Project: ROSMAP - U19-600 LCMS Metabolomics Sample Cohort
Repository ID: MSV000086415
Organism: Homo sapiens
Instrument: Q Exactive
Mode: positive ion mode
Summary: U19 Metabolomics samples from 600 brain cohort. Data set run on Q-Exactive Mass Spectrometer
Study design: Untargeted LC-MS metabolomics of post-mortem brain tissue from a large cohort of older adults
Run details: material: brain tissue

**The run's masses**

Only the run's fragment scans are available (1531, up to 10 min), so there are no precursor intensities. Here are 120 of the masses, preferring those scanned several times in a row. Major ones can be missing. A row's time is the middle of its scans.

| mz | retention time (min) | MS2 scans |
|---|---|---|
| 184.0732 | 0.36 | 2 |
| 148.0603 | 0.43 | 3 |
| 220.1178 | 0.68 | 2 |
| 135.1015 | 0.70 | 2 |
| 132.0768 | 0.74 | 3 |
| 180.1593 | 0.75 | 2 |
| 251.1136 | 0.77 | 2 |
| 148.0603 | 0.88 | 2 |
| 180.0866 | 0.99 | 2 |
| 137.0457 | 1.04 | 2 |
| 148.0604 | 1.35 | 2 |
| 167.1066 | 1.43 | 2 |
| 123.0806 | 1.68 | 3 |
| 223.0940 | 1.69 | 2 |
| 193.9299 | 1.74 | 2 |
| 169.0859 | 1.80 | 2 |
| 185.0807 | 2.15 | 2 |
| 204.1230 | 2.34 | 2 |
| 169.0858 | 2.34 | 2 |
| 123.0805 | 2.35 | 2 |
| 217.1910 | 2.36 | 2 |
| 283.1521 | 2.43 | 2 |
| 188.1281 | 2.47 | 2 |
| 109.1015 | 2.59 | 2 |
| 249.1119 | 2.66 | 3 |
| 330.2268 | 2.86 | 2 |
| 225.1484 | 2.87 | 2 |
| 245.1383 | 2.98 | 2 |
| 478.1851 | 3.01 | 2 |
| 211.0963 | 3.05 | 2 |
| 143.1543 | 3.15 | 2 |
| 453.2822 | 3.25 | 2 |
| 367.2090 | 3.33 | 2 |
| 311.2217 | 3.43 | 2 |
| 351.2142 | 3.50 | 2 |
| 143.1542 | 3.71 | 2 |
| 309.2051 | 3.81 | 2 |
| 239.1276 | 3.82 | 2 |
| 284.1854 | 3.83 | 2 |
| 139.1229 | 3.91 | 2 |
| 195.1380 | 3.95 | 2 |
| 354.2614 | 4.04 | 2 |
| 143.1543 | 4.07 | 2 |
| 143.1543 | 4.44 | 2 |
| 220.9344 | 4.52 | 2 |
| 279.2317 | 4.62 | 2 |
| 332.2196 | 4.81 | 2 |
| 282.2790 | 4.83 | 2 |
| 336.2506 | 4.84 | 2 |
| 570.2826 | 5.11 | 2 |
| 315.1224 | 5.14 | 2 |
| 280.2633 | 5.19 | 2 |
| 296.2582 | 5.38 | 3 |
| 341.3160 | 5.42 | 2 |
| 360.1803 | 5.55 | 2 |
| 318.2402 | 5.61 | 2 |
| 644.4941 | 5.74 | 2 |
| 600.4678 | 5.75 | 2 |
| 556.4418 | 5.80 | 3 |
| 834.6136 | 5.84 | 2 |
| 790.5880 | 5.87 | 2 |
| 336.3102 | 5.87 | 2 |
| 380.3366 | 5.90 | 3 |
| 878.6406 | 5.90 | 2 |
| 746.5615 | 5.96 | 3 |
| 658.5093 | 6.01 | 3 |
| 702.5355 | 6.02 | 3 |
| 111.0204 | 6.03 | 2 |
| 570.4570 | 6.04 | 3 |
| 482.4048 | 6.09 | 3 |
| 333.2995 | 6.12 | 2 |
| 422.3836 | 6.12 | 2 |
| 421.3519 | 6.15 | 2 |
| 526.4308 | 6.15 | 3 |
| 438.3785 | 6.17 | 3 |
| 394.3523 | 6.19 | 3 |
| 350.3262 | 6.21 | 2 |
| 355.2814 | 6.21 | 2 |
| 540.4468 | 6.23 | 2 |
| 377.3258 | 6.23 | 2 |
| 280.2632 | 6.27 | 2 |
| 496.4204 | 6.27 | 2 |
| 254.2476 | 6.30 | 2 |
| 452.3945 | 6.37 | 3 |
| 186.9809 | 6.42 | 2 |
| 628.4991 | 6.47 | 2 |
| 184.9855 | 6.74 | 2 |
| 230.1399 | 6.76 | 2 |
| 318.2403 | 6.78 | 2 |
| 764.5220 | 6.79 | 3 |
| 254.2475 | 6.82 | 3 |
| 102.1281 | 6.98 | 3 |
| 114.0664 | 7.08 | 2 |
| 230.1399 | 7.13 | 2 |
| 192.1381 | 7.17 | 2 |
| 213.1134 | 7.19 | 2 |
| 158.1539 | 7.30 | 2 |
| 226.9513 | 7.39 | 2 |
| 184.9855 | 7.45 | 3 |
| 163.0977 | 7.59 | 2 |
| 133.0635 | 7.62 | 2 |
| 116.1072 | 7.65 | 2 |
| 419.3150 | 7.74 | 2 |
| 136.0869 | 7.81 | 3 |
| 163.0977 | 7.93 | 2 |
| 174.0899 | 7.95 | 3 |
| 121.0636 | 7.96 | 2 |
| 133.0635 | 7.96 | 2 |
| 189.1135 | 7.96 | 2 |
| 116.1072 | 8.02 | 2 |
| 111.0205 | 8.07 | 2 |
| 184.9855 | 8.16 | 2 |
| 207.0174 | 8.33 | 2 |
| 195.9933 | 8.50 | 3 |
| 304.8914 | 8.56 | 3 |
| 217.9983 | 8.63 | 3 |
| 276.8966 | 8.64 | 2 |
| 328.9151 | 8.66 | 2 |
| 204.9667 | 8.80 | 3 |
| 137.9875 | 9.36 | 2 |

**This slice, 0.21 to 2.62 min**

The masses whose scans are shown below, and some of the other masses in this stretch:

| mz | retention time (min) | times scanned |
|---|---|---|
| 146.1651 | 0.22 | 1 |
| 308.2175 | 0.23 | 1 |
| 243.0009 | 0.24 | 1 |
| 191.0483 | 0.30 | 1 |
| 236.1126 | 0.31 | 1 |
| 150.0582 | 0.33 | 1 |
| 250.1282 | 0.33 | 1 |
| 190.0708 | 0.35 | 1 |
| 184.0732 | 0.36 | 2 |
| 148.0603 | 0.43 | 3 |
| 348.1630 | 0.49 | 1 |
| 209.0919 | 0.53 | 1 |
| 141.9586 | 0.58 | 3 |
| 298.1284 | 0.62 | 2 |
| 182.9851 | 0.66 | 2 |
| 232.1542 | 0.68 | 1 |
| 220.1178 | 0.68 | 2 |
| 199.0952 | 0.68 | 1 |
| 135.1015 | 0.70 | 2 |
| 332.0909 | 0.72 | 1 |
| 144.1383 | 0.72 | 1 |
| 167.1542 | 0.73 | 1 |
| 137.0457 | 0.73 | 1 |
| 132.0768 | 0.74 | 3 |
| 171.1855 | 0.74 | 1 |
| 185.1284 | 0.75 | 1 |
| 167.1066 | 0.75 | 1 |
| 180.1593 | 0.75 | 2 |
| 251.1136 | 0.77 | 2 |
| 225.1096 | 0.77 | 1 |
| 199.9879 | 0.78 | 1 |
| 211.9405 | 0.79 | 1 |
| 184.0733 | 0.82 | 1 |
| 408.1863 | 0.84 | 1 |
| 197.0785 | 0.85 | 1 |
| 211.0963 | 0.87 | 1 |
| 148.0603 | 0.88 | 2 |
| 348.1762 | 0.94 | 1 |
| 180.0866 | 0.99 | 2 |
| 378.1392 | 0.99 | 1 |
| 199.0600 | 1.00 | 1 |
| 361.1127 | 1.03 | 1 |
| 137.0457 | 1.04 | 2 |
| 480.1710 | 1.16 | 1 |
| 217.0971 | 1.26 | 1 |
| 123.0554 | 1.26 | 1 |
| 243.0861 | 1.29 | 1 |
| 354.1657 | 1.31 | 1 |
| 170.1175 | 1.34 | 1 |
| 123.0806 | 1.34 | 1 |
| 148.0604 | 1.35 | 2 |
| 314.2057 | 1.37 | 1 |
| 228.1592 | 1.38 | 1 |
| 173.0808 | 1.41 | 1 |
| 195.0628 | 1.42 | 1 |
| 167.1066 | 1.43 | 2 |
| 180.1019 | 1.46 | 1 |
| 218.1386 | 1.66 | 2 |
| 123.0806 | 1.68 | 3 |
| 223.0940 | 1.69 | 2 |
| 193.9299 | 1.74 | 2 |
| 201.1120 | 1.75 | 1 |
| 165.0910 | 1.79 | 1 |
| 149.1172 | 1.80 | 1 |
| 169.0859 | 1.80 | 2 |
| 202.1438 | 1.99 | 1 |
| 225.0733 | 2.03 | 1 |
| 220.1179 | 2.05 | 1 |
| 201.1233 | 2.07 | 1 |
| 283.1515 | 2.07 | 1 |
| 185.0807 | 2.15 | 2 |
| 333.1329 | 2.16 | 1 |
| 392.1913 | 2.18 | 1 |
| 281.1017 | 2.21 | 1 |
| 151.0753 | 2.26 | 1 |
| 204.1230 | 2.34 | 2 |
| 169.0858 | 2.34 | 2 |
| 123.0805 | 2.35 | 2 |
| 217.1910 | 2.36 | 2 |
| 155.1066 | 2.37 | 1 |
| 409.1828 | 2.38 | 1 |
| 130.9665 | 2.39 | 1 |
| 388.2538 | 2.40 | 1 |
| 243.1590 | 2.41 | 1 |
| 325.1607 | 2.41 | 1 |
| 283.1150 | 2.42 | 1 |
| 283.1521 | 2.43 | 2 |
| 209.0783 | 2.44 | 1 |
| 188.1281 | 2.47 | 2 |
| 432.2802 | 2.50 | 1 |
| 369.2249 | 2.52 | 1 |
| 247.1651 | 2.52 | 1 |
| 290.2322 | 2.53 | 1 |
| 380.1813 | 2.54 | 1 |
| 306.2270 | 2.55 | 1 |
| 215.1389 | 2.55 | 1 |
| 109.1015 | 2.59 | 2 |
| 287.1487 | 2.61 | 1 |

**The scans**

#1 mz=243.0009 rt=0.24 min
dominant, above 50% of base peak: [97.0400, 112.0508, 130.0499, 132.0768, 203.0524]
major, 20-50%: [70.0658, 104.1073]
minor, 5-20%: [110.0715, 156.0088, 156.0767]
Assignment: Not annotated.

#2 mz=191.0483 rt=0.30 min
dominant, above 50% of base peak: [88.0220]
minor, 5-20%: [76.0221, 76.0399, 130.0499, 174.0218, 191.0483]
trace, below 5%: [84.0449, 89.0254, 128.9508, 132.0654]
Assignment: Likely formula C6H10N2O3S ([M+H]+, ion C6H11N2O3S+). (p = 0.97). Likely class: Carboxylic acids and derivatives.
Fragment ions: 76.0221 C2H6NS+; 76.0399 C2H6NO2+; 84.0449 C4H6NO+; 88.0220 C3H6NS+; 130.0499 C5H8NO3+ loss of CH3NS; 174.0218 C6H8NO3S+ loss of NH3; 191.0483 precursor
Chance of each structure for C6H10N2O3S [M+H]+: 2-[[(4R)-1,3-thiazolidine-4-carbonyl]amino]acetic acid, O=C(O)CNC(=O)C1CSCN1 (in silico): 19%; other: 81%

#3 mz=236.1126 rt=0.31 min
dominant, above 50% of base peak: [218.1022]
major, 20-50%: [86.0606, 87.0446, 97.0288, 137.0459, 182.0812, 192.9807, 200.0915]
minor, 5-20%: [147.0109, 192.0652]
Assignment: Ion formula C9H18NO6+; adduct and structure open. (p = 0.99).
Fragment ions: 86.0606 C4H8NO+; 87.0446 C4H7O2+; 97.0288 C5H5O2+; 182.0812 C9H12NO3+ loss of 3 H2O; 200.0915 C9H14NO4+ loss of 2 H2O; 218.1022 C9H16NO5+ loss of H2O

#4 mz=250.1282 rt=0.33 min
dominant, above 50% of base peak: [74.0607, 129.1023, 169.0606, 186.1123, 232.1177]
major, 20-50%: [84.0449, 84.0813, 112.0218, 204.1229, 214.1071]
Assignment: Likely formula C10H19NO6 ([M+H]+, ion C10H20NO6+). (p = 0.98). Likely class: Carboxylic acids and derivatives.
Fragment ions: 74.0607 C3H8NO+; 84.0449 C4H6NO+; 84.0813 C5H10N+; 186.1123 C9H16NO3+ loss of CH2O2 + H2O; 204.1229 C9H18NO4+ loss of CH2O2; 214.1071 C10H16NO4+ loss of 2 H2O; 232.1177 C10H18NO5+ loss of H2O
Chance of each structure for C10H19NO6 [M+H]+: CC(C)C(NCC(=O)C(O)C(O)CO)C(=O)O: 23%; CC(C)C(NCC1(O)OCC(O)C1O)C(=O)O (in silico): 4%; O=C(O)C1CCCN1CC(O)C(O)C(O)CO: 4%; other: 69%

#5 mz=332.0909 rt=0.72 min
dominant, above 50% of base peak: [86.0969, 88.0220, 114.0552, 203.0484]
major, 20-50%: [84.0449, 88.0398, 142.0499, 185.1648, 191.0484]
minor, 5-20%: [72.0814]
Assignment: Likely formula C12H17N3O6S ([M+H]+, ion C12H18N3O6S+). (p = 0.80).
Fragment ions: 72.0814 C4H10N+; 84.0449 C4H6NO+; 86.0969 C5H12N+; 88.0220 C3H6NS+; 88.0398 C3H6NO2+; 114.0552 C5H8NO2+; 142.0499 C6H8NO3+; 191.0484 C6H11N2O3S+; 203.0484 C7H11N2O3S+

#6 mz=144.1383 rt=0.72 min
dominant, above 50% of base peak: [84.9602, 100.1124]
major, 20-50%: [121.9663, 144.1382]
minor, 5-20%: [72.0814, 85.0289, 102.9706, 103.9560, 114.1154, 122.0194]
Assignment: Ion formula C8H18NO+; adduct and structure open. Much of the strong signal is not assigned to this ion.

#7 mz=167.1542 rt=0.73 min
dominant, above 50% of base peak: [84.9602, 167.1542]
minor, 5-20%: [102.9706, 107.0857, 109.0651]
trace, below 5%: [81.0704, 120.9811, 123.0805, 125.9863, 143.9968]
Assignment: Ion formula probably C10H19N2+. The call may need more than this one scan. Much of the strong signal is not assigned to this ion.

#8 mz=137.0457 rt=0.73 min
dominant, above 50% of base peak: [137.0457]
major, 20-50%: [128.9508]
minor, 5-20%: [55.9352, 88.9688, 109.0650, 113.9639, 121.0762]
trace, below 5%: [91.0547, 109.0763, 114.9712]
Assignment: Likely formula C5H4N4O ([M+H]+, ion C5H5N4O+).

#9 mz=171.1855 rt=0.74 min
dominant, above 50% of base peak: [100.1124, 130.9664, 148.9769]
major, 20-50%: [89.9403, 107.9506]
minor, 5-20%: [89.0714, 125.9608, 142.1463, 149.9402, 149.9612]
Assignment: Ion formula probably C10H23N2+. This scan alone may not settle the call. Much of the strong signal is not assigned to this ion.

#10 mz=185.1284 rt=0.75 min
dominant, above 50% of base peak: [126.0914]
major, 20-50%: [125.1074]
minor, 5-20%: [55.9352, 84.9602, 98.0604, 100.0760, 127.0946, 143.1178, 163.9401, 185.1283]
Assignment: Tentatively N-[3-(2-oxopyrrolidin-1-yl)propyl]acetamide, CC(=O)NCCCN1CCCC1=O or a related isomer (C9H16N2O2, [M+H]+). (p = 0.50).
Fragment ions: 98.0604 C5H8NO+ loss of C4H9NO; 100.0760 C5H10NO+ loss of C4H7NO; 125.1074 C7H13N2+ loss of C2H4O2; 126.0914 C7H12NO+ loss of C2H5NO; 143.1178 C7H15N2O+ loss of C2H2O; 185.1283 precursor
Chance of each structure for C9H16N2O2 [M+H]+: N-[3-(2-oxopyrrolidin-1-yl)propyl]acetamide, CC(=O)NCCCN1CCCC1=O: 31%; other: 69%

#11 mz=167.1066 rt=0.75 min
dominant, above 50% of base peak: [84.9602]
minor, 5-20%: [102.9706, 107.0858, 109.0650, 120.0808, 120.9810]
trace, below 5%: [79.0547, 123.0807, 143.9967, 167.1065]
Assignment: Likely formula C10H14O2 ([M+H]+, ion C10H15O2+). Much of the strong signal is not assigned to this ion.

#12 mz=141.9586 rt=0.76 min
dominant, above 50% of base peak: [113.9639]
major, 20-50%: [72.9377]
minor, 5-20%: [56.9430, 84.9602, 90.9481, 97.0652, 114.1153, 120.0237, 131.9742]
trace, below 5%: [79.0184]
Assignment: Likely inorganic or metal-containing ion. (p = 0.80)

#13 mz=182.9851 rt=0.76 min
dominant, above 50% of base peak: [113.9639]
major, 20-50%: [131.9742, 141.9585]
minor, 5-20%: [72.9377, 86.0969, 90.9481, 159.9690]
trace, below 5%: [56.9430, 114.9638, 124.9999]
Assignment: Likely inorganic or metal-containing ion. (p = 0.80)

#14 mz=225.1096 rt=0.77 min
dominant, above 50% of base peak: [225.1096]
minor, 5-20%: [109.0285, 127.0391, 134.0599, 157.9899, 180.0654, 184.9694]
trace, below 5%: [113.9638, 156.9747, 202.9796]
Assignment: Ion formula C10H18NaO4+; adduct and structure open. Another ion of the same compound would help confirm this.

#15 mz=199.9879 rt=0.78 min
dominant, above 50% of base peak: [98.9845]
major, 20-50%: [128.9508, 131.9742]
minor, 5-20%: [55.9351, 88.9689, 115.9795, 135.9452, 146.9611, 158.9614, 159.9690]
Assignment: Likely inorganic or metal-containing ion. (p = 0.80)

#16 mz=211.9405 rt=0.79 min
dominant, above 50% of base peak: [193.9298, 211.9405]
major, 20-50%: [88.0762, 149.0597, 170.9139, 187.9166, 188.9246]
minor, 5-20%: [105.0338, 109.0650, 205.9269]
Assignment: Likely inorganic or metal-containing ion. (p = 0.80)

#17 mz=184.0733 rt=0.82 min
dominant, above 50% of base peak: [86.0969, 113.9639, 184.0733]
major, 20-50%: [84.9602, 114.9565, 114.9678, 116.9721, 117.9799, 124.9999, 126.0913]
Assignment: Ion formula C5H15NO4P+; adduct and structure open. Much of the strong signal is not assigned to this ion.

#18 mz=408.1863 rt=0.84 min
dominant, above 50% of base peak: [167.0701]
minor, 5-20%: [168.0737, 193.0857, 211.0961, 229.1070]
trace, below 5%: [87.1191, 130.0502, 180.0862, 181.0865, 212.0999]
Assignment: Tentatively COc1cc(CC(O)CO)cc(OC)c1OC1OC(CO)C(O)C(O)C1O or a related isomer (C17H26O10, [M+NH4]+). (p = 0.53).
Fragment ions: 167.0701 C9H11O3+; 193.0857 C11H13O3+; 211.0961 C11H15O4+; 229.1070 C11H17O5+

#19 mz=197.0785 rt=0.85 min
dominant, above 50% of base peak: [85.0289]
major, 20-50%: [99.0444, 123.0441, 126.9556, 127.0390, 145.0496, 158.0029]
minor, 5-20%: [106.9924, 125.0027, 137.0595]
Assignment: By mass alone: 145.0496 C6H9O4+, 127.0390 C6H7O3+, 123.0441 C7H7O2+, 99.0444 C5H7O2+, 85.0289 C4H5O2+.

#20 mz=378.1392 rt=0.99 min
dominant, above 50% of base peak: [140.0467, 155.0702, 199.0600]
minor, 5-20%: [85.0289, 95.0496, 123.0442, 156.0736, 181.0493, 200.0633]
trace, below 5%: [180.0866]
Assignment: Glucosyringic acid, COc1cc(C(=O)O)cc(OC)c1OC1OC(CO)C(O)C(O)C1O or a close isomer (C15H20O10, [M+NH4]+). (p = 0.94). Likely class: Tannins.
Fragment ions: 85.0289 C4H5O2+; 95.0496 C6H7O+; 123.0442 C7H7O2+; 140.0467 C7H8O3+•; 155.0702 C8H11O3+; 180.0866 C6H14NO5+; 181.0493 C9H9O4+; 199.0600 C9H11O5+
Chance of each structure for C15H20O10 [M+NH4]+: Glucosyringic acid, COc1cc(C(=O)O)cc(OC)c1OC1OC(CO)C(O)C(O)C1O: 40%; Benzoic acid + 1O, 2MeO, O-Hex, COc1cc(C(=O)OC2OC(CO)C(O)C(O)C2O)cc(OC)c1O: 12%; other: 48%

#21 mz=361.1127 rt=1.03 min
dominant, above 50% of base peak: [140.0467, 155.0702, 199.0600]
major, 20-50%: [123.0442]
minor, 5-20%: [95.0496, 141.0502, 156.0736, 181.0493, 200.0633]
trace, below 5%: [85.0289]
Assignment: Comes out with scan 20, and together they fit one molecule, C15H20O10, as [M+NH4]+ there and [M+H]+ here. The ion is then C15H21O10+.
Fragment ions: 95.0496 C6H7O+; 123.0442 C7H7O2+; 140.0467 C7H8O3+•; 155.0702 C8H11O3+; 181.0493 C9H9O4+; 199.0600 C9H11O5+

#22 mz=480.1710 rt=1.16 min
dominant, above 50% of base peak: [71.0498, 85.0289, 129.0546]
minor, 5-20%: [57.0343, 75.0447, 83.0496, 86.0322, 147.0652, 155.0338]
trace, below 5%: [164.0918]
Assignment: Likely formula C19H26O13 ([M+NH4]+, ion C19H30NO13+). (p = 0.99).
Fragment ions: 57.0343 C3H5O+; 71.0498 C4H7O+; 75.0447 C3H7O2+; 83.0496 C5H7O+; 85.0289 C4H5O2+; 129.0546 C6H9O3+; 147.0652 C6H11O4+; 155.0338 C7H7O4+; 164.0918 C6H14NO4+

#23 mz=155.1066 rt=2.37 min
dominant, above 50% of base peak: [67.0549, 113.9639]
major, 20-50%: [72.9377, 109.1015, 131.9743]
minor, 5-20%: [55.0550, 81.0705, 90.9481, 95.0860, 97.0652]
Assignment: Likely formula C9H14O2 ([M+H]+, ion C9H15O2+). Much of the strong signal is not assigned to this ion.

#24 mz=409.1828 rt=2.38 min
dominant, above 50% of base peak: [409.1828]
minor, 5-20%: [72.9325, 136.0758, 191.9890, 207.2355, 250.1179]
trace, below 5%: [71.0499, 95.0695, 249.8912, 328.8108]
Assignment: Ion formula C16H34KO9+; adduct and structure open. Another ion of the same compound would help confirm this.

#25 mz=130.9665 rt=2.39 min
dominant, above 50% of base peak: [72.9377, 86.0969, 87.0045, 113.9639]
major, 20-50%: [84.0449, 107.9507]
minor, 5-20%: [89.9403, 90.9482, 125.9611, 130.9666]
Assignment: Probably not a sample metabolite as such: iron adduct ion, FeC2H5NO2+. (p = 0.97)

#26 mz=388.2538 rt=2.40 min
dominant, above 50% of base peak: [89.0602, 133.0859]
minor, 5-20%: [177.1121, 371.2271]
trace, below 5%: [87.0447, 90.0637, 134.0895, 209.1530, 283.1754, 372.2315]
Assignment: Likely Octaethylene glycol, OCCOCCOCCOCCOCCOCCOCCOCCO (C16H34O9, [M+NH4]+). (p = 0.89).
Fragment ions: 89.0602 C4H9O2+ from *CCOCCO; 133.0859 C6H13O3+ from *CCOCCOCCO; 177.1121 C8H17O4+ from *CCOCCOCCOCCO
Chance of each structure for C16H34O9 [M+NH4]+: Octaethylene glycol, OCCOCCOCCOCCOCCOCCOCCOCCO: 89%; other: 11%

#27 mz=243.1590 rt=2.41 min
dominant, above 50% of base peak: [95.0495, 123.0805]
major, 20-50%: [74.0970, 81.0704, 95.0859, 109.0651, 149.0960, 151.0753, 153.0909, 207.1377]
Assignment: Likely formula C13H22O4 ([M+H]+, ion C13H23O4+). (p = 0.87).
Fragment ions: 81.0704 C6H9+; 95.0495 C6H7O+; 95.0859 C7H11+; 109.0651 C7H9O+; 123.0805 C8H11O+; 149.0960 C10H13O+; 153.0909 C9H13O2+ loss of C4H10O2; 207.1377 C13H19O2+ loss of 2 H2O

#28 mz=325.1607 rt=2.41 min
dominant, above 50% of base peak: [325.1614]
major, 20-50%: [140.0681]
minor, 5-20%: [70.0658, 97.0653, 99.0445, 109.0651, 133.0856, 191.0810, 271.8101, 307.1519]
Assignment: Mass differences fit H2O to 307.1519. By mass alone: 109.0651 C7H9O+, 99.0445 C5H7O2+, 97.0653 C6H9O+.

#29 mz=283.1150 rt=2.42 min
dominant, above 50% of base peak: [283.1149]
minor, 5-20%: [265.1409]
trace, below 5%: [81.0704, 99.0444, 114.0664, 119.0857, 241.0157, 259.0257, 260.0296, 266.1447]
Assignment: Ion formula probably C12H20NaO6+. Another ion of the same compound would help confirm this.

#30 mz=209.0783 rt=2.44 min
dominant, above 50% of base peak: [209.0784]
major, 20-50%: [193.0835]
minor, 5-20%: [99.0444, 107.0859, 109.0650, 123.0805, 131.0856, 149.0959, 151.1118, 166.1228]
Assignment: By mass alone: 123.0805 C8H11O+, 109.0650 C7H9O+, 107.0859 C8H11+, 99.0444 C5H7O2+.

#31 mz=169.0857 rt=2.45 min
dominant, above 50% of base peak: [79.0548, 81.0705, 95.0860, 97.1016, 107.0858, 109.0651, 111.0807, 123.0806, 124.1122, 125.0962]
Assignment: Likely formula C9H12O3 ([M+H]+, ion C9H13O3+). (p = 0.83).
Fragment ions: 79.0548 C6H7+ loss of C3H6O3; 81.0705 C6H9+ loss of C3H4O3; 95.0860 C7H11+ loss of C2H2O3; 97.1016 C7H13+ loss of C2O3; 107.0858 C8H11+ loss of CH2O3; 109.0651 C7H9O+ loss of C2H4O2; 111.0807 C7H11O+ loss of C2H2O2; 123.0806 C8H11O+ loss of CH2O2; 125.0962 C8H13O+ loss of CO2

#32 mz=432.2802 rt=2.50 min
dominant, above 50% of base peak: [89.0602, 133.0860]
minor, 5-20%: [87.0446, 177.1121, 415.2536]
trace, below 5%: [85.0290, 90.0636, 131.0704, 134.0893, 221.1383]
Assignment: Likely Nonaethylene glycol, OCCOCCOCCOCCOCCOCCOCCOCCOCCO (C18H38O10, [M+NH4]+). (p = 0.87). Likely class: Organooxygen compounds.
Fragment ions: 87.0446 C4H7O2+; 89.0602 C4H9O2+ from *CCOCCO; 133.0860 C6H13O3+ from *CCOCCOCCO; 177.1121 C8H17O4+ from *CCOCCOCCOCCO; 415.2536 C18H39O10+ loss of NH3
Chance of each structure for C18H38O10 [M+NH4]+: Nonaethylene glycol, OCCOCCOCCOCCOCCOCCOCCOCCOCCO: 87%; other: 13%

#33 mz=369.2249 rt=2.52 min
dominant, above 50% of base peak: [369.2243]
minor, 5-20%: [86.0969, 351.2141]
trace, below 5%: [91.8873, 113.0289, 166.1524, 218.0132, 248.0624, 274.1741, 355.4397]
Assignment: By mass alone: 86.0969 C5H12N+. Often a marker: 86.0969 (leucine or isoleucine immonium); isomers are possible.

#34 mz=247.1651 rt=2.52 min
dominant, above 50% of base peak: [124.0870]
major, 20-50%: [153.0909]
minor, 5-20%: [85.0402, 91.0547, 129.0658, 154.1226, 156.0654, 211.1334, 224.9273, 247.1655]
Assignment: Ion formula probably C11H23N2O4+. This scan alone may not settle the call.

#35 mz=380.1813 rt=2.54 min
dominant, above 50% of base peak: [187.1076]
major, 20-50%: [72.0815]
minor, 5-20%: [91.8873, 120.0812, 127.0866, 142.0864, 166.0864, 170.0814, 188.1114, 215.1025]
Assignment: Tentatively Asp-Val-Phe, CC(C)C(NC(=O)C(N)CC(=O)O)C(=O)NC(Cc1ccccc1)C(=O)O or a related isomer (C18H25N3O6, [M+H]+). (p = 0.65). Likely class: Polypeptides.
Fragment ions: 72.0815 C4H10N+; 120.0812 C8H10N+; 127.0866 C6H11N2O+; 142.0864 C7H12NO2+; 166.0864 C9H12NO2+; 170.0814 C8H12NO3+; 187.1076 C8H15N2O3+; 215.1025 C9H15N2O4+

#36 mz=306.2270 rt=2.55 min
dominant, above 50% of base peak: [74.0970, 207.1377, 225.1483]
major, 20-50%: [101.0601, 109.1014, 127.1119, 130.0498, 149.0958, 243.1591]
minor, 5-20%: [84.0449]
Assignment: Ion formula probably C15H32NO5+. (p = 0.78).
Fragment ions: 101.0601 C5H9O2+; 109.1014 C8H13+; 127.1119 C8H15O+; 149.0958 C10H13O+; 207.1377 C13H19O2+; 225.1483 C13H21O3+; 243.1591 C13H23O4+

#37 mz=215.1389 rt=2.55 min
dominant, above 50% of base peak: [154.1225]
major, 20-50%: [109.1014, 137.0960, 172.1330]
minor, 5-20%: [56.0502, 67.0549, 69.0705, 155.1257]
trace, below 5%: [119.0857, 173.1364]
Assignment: Likely Dethiobiotin, CC1NC(=O)NC1CCCCCC(=O)O (C10H18N2O3, [M+H]+). (p = 0.78).
Fragment ions: 56.0502 C3H6N+; 67.0549 C5H7+; 69.0705 C5H9+; 109.1014 C8H13+; 119.0857 C9H11+; 137.0960 C9H13O+ loss of CH6N2O2; 154.1225 C9H16NO+ loss of CH3NO2; 172.1330 C9H18NO2+ loss of HNCO
Chance of each structure for C10H18N2O3 [M+H]+: Dethiobiotin, CC1NC(=O)NC1CCCCCC(=O)O: 78%; other: 22%

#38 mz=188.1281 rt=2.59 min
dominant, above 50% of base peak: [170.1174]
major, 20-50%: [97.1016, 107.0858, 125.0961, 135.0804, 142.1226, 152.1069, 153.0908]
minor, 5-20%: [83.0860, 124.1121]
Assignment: Tentatively 9-amino-9-oxononanoic acid, NC(=O)CCCCCCCC(=O)O (C9H17NO3, [M+H]+). (p = 0.52).
Fragment ions: 83.0860 C6H11+; 97.1016 C7H13+ loss of C2H5NO3; 107.0858 C8H11+; 124.1121 C8H14N+ loss of CH2O2 + H2O; 125.0961 C8H13O+ loss of CH5NO2; 135.0804 C9H11O+ loss of 2 H2O + NH3; 142.1226 C8H16NO+ loss of CH2O2; 152.1069 C9H14NO+ loss of 2 H2O; 153.0908 C9H13O2+ loss of H2O + NH3; 170.1174 C9H16NO2+ loss of H2O
Chance of each structure for C9H17NO3 [M+H]+: 9-amino-9-oxononanoic acid, NC(=O)CCCCCCCC(=O)O: 52%; 8-amino-7-oxononanoic acid, CC(N)C(=O)CCCCCC(=O)O: 7%; 8-amino-2-methyl-8-oxooctanoic acid, CC(CCCCCC(N)=O)C(=O)O: 5%; other: 36%

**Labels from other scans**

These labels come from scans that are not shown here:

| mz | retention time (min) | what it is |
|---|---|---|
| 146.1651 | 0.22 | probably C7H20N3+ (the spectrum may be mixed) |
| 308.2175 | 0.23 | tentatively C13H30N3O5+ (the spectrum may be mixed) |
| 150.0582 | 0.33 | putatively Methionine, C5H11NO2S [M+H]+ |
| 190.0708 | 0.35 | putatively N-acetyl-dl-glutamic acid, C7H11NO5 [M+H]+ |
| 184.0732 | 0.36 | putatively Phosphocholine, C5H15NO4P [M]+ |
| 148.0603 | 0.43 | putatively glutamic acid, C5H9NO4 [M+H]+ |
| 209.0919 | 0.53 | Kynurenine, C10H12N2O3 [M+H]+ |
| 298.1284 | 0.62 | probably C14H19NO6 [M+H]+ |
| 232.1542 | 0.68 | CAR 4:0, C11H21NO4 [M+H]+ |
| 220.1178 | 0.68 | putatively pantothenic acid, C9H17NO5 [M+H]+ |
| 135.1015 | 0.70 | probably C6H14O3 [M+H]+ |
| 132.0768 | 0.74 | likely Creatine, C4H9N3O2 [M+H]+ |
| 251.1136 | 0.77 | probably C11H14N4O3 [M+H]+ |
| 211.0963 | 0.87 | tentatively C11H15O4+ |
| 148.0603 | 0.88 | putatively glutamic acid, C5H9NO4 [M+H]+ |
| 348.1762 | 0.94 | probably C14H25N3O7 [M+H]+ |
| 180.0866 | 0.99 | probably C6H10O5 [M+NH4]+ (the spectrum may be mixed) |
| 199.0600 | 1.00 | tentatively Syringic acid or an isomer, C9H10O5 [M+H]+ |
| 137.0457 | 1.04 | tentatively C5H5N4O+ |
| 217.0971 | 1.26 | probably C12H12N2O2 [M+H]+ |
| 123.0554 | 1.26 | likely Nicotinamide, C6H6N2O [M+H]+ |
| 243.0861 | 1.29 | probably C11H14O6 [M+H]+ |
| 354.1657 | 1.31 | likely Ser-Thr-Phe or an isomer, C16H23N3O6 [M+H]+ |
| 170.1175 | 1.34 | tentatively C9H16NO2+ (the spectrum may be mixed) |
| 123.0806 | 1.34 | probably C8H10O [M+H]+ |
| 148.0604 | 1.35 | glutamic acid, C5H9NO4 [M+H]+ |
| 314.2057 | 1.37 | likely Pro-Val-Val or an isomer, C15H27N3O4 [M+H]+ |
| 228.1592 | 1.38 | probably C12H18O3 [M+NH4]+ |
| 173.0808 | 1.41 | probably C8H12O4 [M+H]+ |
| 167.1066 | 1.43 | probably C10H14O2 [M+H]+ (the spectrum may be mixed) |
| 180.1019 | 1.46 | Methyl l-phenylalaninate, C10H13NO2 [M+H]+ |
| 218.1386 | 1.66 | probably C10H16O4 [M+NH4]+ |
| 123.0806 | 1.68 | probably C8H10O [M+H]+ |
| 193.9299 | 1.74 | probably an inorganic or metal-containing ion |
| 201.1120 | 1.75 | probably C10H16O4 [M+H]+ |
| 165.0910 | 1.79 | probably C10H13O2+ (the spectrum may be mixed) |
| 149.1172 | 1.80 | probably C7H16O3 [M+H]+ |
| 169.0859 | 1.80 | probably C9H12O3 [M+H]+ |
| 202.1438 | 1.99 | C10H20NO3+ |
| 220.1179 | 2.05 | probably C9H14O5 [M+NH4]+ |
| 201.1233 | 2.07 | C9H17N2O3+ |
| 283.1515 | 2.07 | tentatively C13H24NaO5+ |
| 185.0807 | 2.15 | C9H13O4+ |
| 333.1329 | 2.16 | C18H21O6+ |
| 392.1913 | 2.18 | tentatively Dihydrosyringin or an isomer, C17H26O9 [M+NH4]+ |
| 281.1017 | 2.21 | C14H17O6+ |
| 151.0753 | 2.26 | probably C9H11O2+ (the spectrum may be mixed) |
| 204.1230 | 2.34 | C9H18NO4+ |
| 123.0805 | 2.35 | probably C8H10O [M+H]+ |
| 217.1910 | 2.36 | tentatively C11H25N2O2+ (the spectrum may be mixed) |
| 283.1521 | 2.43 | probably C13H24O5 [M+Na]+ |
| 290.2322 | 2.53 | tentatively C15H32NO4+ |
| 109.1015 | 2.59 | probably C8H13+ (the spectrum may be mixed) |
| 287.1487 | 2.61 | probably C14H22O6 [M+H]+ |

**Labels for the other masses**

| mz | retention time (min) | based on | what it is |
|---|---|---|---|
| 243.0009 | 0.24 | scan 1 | unknown |
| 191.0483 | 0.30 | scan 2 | probably C6H10N2O3S [M+H]+ |
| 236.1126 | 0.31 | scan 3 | C9H18NO6+ |
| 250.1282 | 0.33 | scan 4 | probably C10H19NO6 [M+H]+ |
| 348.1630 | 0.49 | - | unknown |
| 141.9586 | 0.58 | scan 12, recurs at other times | probably an inorganic or metal-containing ion (perhaps background, or a peak's tail) |
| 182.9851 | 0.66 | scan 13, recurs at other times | probably an inorganic or metal-containing ion (perhaps background, or a peak's tail) |
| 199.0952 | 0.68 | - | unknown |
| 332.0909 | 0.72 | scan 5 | probably C12H17N3O6S [M+H]+ |
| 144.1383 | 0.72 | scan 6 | probably C8H18NO+ (the spectrum may be mixed) |
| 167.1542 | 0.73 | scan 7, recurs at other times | tentatively C10H19N2+ (the spectrum may be mixed) (perhaps background, or a peak's tail) |
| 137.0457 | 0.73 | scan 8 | probably C5H4N4O [M+H]+ |
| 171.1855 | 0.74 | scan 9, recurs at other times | tentatively C10H23N2+ (the spectrum may be mixed) (perhaps background, or a peak's tail) |
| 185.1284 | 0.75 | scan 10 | tentatively N-[3-(2-oxopyrrolidin-1-yl)propyl]acetamide or an isomer, C9H16N2O2 [M+H]+ |
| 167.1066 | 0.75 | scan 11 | probably C10H14O2 [M+H]+ (the spectrum may be mixed) |
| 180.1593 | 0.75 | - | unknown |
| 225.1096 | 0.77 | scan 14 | probably C10H18NaO4+ |
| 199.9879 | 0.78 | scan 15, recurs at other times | probably an inorganic or metal-containing ion (perhaps background, or a peak's tail) |
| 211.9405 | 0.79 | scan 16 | probably an inorganic or metal-containing ion |
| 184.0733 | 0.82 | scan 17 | probably C5H15NO4P+ (the spectrum may be mixed) |
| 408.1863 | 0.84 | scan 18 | tentatively COc1cc(CC(O)CO)cc(OC)c1OC1OC(CO)C(O)C(O)C1O or an isomer, C17H26O10 [M+NH4]+ |
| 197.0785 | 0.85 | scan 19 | unknown |
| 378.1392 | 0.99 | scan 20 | Glucosyringic acid or an isomer, C15H20O10 [M+NH4]+ |
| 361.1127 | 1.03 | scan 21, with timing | probably [M+H]+ of the molecule that gives 378.1392 (Glucosyringic acid or an isomer) |
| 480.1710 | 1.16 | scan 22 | probably C19H26O13 [M+NH4]+ |
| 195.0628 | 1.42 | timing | probably [M+Na]+ of the molecule that gives 173.0808 (C8H12O4) |
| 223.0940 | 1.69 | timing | probably [M+Na]+ of the molecule that gives 201.1120 (C10H16O4) |
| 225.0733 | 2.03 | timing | probably [M+Na]+ of the molecule that gives 220.1179 (C9H14O5) |
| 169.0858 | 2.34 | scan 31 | probably C9H12O3 [M+H]+ |
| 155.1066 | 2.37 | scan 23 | probably C9H14O2 [M+H]+ (the spectrum may be mixed) |
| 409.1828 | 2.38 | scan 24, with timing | probably [M+K]+ of the molecule that gives 388.2538 (likely Octaethylene glycol), usually a lab contaminant |
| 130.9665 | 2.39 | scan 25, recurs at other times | probably an iron adduct ion (perhaps background, or a peak's tail) |
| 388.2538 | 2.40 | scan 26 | likely Octaethylene glycol, C16H34O9 [M+NH4]+, usually a lab contaminant |
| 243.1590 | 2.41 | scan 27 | probably C13H22O4 [M+H]+ |
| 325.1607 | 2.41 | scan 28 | unknown |
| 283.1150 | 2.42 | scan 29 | tentatively C12H20NaO6+ |
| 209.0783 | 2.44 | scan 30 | unknown |
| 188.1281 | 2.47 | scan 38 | tentatively 9-amino-9-oxononanoic acid, C9H17NO3 [M+H]+ |
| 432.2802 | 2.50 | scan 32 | likely Nonaethylene glycol, C18H38O10 [M+NH4]+, usually a lab contaminant |
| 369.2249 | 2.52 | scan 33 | unknown |
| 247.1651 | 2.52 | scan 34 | tentatively C11H23N2O4+ |
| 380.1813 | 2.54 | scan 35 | tentatively Asp-Val-Phe or an isomer, C18H25N3O6 [M+H]+ |
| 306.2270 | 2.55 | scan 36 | tentatively C15H32NO5+ |
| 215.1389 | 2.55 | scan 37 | likely Dethiobiotin, C10H18N2O3 [M+H]+ |

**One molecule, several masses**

- At 0.99 min, 2 masses probably come from one molecule, Glucosyringic acid or an isomer (C15H20O10): 378.1392 [M+NH4]+ and 361.1127 [M+H]+.
- At 1.41 min, 2 masses probably come from one molecule, C8H12O4: 173.0808 [M+H]+ and 195.0628 [M+Na]+.
- At 1.75 min, 2 masses probably come from one molecule, C10H16O4: 201.1120 [M+H]+ and 223.0940 [M+Na]+.
- At 2.05 min, 2 masses probably come from one molecule, C9H14O5: 220.1179 [M+NH4]+ and 225.0733 [M+Na]+.
- At 2.40 min, 2 masses probably come from one molecule, likely Octaethylene glycol (C16H34O9), usually a lab contaminant: 388.2538 [M+NH4]+ and 409.1828 [M+K]+.